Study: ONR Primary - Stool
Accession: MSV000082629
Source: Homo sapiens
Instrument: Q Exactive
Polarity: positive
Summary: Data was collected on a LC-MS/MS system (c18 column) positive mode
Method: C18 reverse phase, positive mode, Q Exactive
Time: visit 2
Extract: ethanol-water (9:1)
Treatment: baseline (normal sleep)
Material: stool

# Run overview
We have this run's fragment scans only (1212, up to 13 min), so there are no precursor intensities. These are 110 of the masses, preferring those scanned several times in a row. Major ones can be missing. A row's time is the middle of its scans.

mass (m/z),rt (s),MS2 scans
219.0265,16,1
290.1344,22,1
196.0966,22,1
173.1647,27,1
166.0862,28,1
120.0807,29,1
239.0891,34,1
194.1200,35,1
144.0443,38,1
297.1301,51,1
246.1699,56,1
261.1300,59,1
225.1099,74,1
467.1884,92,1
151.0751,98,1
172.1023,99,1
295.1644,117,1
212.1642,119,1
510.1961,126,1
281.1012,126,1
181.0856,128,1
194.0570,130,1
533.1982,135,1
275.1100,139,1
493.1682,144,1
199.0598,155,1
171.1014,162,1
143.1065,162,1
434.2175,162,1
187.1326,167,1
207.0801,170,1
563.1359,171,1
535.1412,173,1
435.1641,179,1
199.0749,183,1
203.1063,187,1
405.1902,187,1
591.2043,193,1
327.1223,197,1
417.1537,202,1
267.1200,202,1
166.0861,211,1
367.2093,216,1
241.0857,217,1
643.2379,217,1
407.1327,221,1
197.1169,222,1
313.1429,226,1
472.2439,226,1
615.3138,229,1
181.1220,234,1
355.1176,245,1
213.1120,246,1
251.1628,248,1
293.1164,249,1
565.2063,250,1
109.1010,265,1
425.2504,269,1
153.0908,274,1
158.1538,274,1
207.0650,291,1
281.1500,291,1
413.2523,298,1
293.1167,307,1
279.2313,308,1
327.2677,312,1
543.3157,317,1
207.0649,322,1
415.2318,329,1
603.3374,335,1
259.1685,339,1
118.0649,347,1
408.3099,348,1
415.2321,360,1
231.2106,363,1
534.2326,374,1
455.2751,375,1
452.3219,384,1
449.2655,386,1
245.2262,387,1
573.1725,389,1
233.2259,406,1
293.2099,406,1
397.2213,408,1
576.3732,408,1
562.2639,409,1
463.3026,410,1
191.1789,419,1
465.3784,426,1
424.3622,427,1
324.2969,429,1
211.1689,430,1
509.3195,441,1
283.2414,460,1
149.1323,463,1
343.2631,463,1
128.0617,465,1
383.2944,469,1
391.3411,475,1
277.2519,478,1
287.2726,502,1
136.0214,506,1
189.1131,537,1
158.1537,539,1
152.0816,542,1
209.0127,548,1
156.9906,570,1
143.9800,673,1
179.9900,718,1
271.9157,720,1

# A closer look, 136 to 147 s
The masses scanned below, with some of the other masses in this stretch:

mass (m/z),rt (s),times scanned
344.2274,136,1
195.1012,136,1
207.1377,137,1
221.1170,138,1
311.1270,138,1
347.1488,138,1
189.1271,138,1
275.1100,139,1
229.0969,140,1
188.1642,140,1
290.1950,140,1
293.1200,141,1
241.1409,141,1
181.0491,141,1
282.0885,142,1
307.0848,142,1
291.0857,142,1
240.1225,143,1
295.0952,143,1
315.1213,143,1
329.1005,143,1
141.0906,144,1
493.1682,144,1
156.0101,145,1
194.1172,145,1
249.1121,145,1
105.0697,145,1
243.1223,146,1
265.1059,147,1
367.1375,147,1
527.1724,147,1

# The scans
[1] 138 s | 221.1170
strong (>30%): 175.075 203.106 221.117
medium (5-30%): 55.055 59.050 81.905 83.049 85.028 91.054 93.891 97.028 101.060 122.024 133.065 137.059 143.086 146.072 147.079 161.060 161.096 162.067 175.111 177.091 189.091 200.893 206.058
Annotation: Ion formula C13H17O3+; adduct and structure open.
Peak assignments:
- m/z 221.117 C13H17O3+ (precursor)
- m/z 203.106 C13H15O2+
- m/z 189.091 C12H13O2+
- m/z 177.091 C11H13O2+
- m/z 175.111 C12H15O+
- m/z 175.075 C11H11O2+
- m/z 162.067 C10H10O2+•
- m/z 161.096 C11H13O+
- m/z 161.060 C10H9O2+
- m/z 143.086 C11H11+
- m/z 137.059 C8H9O2+
- m/z 133.065 C9H9O+
- m/z 101.060 C5H9O2+
- m/z 97.028 C5H5O2+
- m/z 91.054 C7H7+
- m/z 85.028 C4H5O2+
- m/z 83.049 C5H7O+
- m/z 59.050 C3H7O+
- m/z 55.055 C4H7+

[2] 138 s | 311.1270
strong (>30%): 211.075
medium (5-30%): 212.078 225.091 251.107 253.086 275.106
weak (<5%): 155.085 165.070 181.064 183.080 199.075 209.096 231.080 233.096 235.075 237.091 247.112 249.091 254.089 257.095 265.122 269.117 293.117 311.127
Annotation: Ion formula C19H19O4+; adduct and structure open.
Peak assignments:
- m/z 311.127 C19H19O4+ (precursor)
- m/z 275.106 C19H15O2+
- m/z 269.117 C17H17O3+
- m/z 253.086 C16H13O3+
- m/z 251.107 C17H15O2+
- m/z 225.091 C15H13O2+
- m/z 211.075 C14H11O2+
- m/z 183.080 C13H11O+

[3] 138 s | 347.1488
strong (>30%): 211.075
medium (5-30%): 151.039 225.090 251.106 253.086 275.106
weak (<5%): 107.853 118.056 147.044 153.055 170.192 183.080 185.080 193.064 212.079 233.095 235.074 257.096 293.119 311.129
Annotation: C19H23O6+; most likely C19H22O6 as [M+H]+. No structure assigned.
Possible structures for C19H22O6 [M+H]+ (probability):
- Oc1ccc2cc1-c1cc(ccc1O)CC(O)C(O)CC(O)C(O)C2 0.48
- Oc1ccc2cc1-c1cc(ccc1O)CC(O)C(O)C(O)CC(O)C2 0.08
- other 0.44
Peak assignments:
- m/z 275.106 C19H15O2+
- m/z 257.096 C19H13O+
- m/z 253.086 C16H13O3+
- m/z 251.106 C17H15O2+
- m/z 225.090 C15H13O2+
- m/z 211.075 C14H11O2+
- m/z 151.039 C8H7O3+

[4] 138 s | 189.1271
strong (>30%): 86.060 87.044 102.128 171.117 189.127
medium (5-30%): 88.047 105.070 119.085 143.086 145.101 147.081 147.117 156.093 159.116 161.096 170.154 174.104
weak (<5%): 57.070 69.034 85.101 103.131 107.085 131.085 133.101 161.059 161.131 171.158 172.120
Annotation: Ion formula C13H17O+; adduct and structure open.

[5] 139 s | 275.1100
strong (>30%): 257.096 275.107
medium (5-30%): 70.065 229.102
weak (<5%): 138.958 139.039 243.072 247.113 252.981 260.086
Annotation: By mass alone: 70.065 C4H8N+.

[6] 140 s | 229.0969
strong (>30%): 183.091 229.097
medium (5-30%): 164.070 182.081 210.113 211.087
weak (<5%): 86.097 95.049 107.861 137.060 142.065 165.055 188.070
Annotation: C13H13N2O2+; most likely C13H12N2O2 as [M+H]+. No structure assigned.
Possible structures for C13H12N2O2 [M+H]+ (probability):
- 1,4,5,10-tetrahydrophenazine-1-carboxylic acid, O=C(O)C1C=CCC2=C1Nc1ccccc1N2 0.20
- 2-(4,9-dihydro-3H-pyrido[3,4-b]indol-1-yl)acetic acid, O=C(O)CC1=NCCc2c1[nH]c1ccccc21 0.04
- CC1=NC(C(=O)O)Cc2c1[nH]c1ccccc21 0.03
- other 0.73
Peak assignments:
- m/z 229.097 C13H13N2O2+ (precursor)
- m/z 211.087 C13H11N2O+
- m/z 188.070 C11H10NO2+
- m/z 183.091 C12H11N2+
- m/z 164.070 C9H10NO2+
- m/z 142.065 C10H8N+
- m/z 137.060 C8H9O2+
- m/z 95.049 C6H7O+

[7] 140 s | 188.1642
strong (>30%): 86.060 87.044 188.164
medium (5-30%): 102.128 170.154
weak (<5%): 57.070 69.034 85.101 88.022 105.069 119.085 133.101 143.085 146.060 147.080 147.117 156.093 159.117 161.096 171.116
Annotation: C10H22NO2+; most likely C10H21NO2 as [M+H]+. No structure assigned. Likely class: Carboxylic acids and derivatives.
Possible structures for C10H21NO2 [M+H]+ (probability):
- 4-(hexylamino)butanoic acid, CCCCCCNCCCC(=O)O 0.48
- other 0.52
Peak assignments:
- m/z 188.164 C10H22NO2+ (precursor)
- m/z 170.154 C10H20NO+
- m/z 102.128 C6H16N+
- m/z 87.044 C4H7O2+
- m/z 86.060 C4H8NO+
- m/z 85.101 C6H13+

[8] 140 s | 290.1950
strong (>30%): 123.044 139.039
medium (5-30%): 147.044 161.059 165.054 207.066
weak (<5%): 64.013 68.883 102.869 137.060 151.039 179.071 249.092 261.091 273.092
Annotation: Tentative composition C14H28NO5+. This scan alone may not settle the call.
Peak assignments:
- m/z 147.044 C9H7O2+
- m/z 139.039 C7H7O3+
- m/z 123.044 C7H7O2+

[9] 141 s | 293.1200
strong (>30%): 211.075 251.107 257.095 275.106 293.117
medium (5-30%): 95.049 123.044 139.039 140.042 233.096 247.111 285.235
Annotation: By mass alone: 139.039 C7H7O3+, 123.044 C7H7O2+, 95.049 C6H7O+.

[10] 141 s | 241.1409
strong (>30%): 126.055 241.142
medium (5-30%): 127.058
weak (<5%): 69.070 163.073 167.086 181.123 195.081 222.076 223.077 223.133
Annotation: Unassigned.

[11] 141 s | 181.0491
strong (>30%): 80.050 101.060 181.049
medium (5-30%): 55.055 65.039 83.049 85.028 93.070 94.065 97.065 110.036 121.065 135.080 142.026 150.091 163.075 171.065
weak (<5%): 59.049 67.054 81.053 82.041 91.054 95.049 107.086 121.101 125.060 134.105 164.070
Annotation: Ion formula C9H9O4+; adduct and structure open.

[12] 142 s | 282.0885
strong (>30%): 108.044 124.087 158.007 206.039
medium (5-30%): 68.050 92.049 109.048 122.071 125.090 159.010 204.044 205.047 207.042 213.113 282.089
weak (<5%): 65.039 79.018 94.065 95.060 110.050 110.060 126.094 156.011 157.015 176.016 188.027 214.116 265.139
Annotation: By mass alone: 124.087 C6H10N3+, 122.071 C6H8N3+, 108.044 C6H6NO+, 92.049 C6H6N+, 68.050 C4H6N+.

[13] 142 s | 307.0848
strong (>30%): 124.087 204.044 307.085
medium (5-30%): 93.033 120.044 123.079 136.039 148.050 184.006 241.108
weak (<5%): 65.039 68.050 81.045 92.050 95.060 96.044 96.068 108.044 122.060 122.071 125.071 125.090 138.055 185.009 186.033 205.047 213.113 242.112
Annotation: Likely Cc1cc(C)nc(NS(=O)(=O)c2ccc(NC=O)cc2)n1 (C13H14N4O3S, [M+H]+). Likely class: Benzene and substituted derivatives.
Possible structures for C13H14N4O3S [M+H]+ (probability):
- Cc1cc(C)nc(NS(=O)(=O)c2ccc(NC=O)cc2)n1 0.73
- other 0.27
Peak assignments:
- m/z 307.085 C13H15N4O3S+ (precursor)
- m/z 241.108 C13H13N4O+
- m/z 204.044 C6H10N3O3S+
- m/z 184.006 C7H6NO3S+ from *S(=O)(=O)c1ccc(NC=O)cc1
- m/z 148.050 C7H6N3O+
- m/z 138.055 C7H8NO2+
- m/z 136.039 C7H6NO2+
- m/z 124.087 C6H10N3+ from *Nc1nc(C)cc(C)n1
- m/z 123.079 C6H9N3+•
- m/z 122.071 C6H8N3+ from *Nc1nc(C)cc(C)n1
- m/z 120.044 C7H6NO+ from *c1ccc(NC=O)cc1
- m/z 108.044 C6H6NO+
- m/z 95.060 C5H7N2+
- m/z 93.033 C6H5O+
- m/z 68.050 C4H6N+
- m/z 65.039 C5H5+

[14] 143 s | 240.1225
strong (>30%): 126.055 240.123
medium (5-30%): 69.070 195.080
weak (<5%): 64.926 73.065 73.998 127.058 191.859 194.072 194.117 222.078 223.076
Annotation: C12H18NO4+; most likely C12H17NO4 as [M+H]+. No structure assigned.
Possible structures for C12H17NO4 [M+H]+ (probability):
- 6-(3-hydroxy-2-methyl-4-oxo-1-pyridinyl)hexanoic acid, Cc1c(O)c(=O)ccn1CCCCCC(=O)O 0.19
- 6-(4-hydroxy-2-methyl-6-oxo-1-pyridinyl)hexanoic acid, Cc1cc(O)cc(=O)n1CCCCCC(=O)O 0.03
- other 0.78
Peak assignments:
- m/z 240.123 C12H18NO4+ (precursor)
- m/z 126.055 C6H8NO2+
- m/z 69.070 C5H9+

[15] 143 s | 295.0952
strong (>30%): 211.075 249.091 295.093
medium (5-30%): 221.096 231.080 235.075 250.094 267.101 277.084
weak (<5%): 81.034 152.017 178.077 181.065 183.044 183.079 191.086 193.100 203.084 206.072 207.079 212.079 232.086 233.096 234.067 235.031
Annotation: C18H15O4+; most likely C18H14O4 as [M+H]+. No structure assigned.
Peak assignments:
- m/z 295.093 C18H15O4+ (precursor)
- m/z 267.101 C17H15O3+
- m/z 249.091 C17H13O2+
- m/z 235.075 C16H11O2+
- m/z 231.080 C17H11O+
- m/z 221.096 C16H13O+
- m/z 211.075 C14H11O2+

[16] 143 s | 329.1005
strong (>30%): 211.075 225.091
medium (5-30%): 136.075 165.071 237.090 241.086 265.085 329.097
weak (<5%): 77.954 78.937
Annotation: Mass differences fit CH2O2 + H2O to 265.085. By mass alone: 136.075 C8H10NO+.

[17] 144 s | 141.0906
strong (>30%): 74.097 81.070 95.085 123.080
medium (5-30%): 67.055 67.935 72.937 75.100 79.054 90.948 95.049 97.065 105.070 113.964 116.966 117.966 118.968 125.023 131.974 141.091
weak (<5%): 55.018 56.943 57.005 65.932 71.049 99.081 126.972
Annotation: Ion formula C8H13O2+; adduct and structure open.
Peak assignments:
- m/z 141.091 C8H13O2+ (precursor)
- m/z 123.080 C8H11O+
- m/z 105.070 C8H9+
- m/z 97.065 C6H9O+
- m/z 95.085 C7H11+
- m/z 95.049 C6H7O+
- m/z 81.070 C6H9+
- m/z 79.054 C6H7+
- m/z 67.055 C5H7+

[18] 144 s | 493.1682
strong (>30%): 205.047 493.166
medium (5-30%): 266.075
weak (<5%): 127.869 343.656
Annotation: Tentative composition C22H30NaO11+. This scan alone may not settle the call.
Peak assignments:
- m/z 493.166 C22H30NaO11+ (precursor)
- m/z 266.075 C11H15NaO6+•
- m/z 205.047 C9H10NaO4+

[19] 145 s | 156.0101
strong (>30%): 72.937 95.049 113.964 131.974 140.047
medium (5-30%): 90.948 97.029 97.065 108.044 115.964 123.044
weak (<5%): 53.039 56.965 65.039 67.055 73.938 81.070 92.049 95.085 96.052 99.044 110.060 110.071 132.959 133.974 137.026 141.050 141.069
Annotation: Likely inorganic or metal-containing ion.

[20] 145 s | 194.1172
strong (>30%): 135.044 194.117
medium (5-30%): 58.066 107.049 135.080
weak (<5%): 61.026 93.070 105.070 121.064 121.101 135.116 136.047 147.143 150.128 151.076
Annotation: [M]+ of C11H16NO2; a weak lead is (4-carboxyphenyl)methyl-trimethylazanium, C[N+](C)(C)Cc1ccc(C(=O)O)cc1 or something close to it.
Possible structures for C11H16NO2 [M]+ (probability):
- (4-carboxyphenyl)methyl-trimethylazanium, C[N+](C)(C)Cc1ccc(C(=O)O)cc1 0.26
- (3-carboxyphenyl)methyl-trimethylazanium, C[N+](C)(C)Cc1cccc(C(=O)O)c1 0.06
- other 0.68
Peak assignments:
- m/z 194.117 C11H16NO2+ (precursor)
- m/z 150.128 C10H16N+
- m/z 135.080 C9H11O+
- m/z 135.044 C8H7O2+
- m/z 107.049 C7H7O+
- m/z 105.070 C8H9+
- m/z 58.066 C3H8N+

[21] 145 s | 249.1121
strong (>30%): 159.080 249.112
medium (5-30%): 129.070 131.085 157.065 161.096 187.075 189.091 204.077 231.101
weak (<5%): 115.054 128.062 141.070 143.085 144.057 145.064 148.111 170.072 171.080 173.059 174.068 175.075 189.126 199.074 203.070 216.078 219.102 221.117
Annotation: Ion formula C14H17O4+; adduct and structure open.
Peak assignments:
- m/z 249.112 C14H17O4+ (precursor)
- m/z 231.101 C14H15O3+
- m/z 221.117 C13H17O3+
- m/z 219.102 C13H15O3+
- m/z 204.077 C12H12O3+•
- m/z 203.070 C12H11O3+
- m/z 199.074 C13H11O2+
- m/z 189.091 C12H13O2+
- m/z 187.075 C12H11O2+
- m/z 175.075 C11H11O2+
- m/z 173.059 C11H9O2+
- m/z 171.080 C12H11O+
- m/z 161.096 C11H13O+
- m/z 159.080 C11H11O+
- m/z 157.065 C11H9O+
- m/z 145.064 C10H9O+
- m/z 143.085 C11H11+
- m/z 141.070 C11H9+
- m/z 131.085 C10H11+
- m/z 129.070 C10H9+
- m/z 115.054 C9H7+

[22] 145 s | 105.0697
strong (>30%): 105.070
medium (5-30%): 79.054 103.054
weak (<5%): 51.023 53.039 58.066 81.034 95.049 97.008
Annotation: Ion formula C8H9+; adduct and structure open. Possibly formed in the source.
Peak assignments:
- m/z 105.070 C8H9+ (precursor)
- m/z 79.054 C6H7+
- m/z 53.039 C4H5+

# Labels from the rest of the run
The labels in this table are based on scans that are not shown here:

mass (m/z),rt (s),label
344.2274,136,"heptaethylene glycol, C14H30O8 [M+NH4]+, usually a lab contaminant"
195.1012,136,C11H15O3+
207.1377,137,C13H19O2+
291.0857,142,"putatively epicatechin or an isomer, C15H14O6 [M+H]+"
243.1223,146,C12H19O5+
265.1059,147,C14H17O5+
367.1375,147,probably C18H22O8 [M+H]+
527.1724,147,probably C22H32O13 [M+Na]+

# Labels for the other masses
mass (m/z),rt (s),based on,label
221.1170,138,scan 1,C13H17O3+
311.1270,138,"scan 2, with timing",probably [M+H-2H2O]+ of the molecule that gives 347.1488 (C19H22O6)
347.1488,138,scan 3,probably C19H22O6 [M+H]+
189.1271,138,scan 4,probably C13H17O+
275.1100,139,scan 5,not assigned
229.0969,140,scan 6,probably C13H12N2O2 [M+H]+
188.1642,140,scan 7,probably C10H21NO2 [M+H]+
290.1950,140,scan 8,tentatively C14H28NO5+
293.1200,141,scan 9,not assigned
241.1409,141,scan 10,not assigned
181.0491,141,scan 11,probably C9H9O4+
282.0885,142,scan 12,not assigned
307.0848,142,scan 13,"likely Cc1cc(C)nc(NS(=O)(=O)c2ccc(NC=O)cc2)n1, C13H14N4O3S [M+H]+"
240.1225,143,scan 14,probably C12H17NO4 [M+H]+
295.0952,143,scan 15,probably C18H14O4 [M+H]+
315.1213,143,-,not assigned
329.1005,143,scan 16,not assigned
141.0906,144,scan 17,C8H13O2+
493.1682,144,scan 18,tentatively C22H30NaO11+
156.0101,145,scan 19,probably an inorganic or metal-containing ion
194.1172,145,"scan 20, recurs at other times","tentatively (4-carboxyphenyl)methyl-trimethylazanium or an isomer, C11H16NO2 [M]+, usually a lab contaminant (perhaps background, or a peak's tail)"
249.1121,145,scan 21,C14H17O4+
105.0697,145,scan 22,C8H9+

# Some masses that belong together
- At 138 s, 2 masses probably come from one molecule, C19H22O6: 347.1488 [M+H]+ and 311.1270 [M+H-2H2O]+.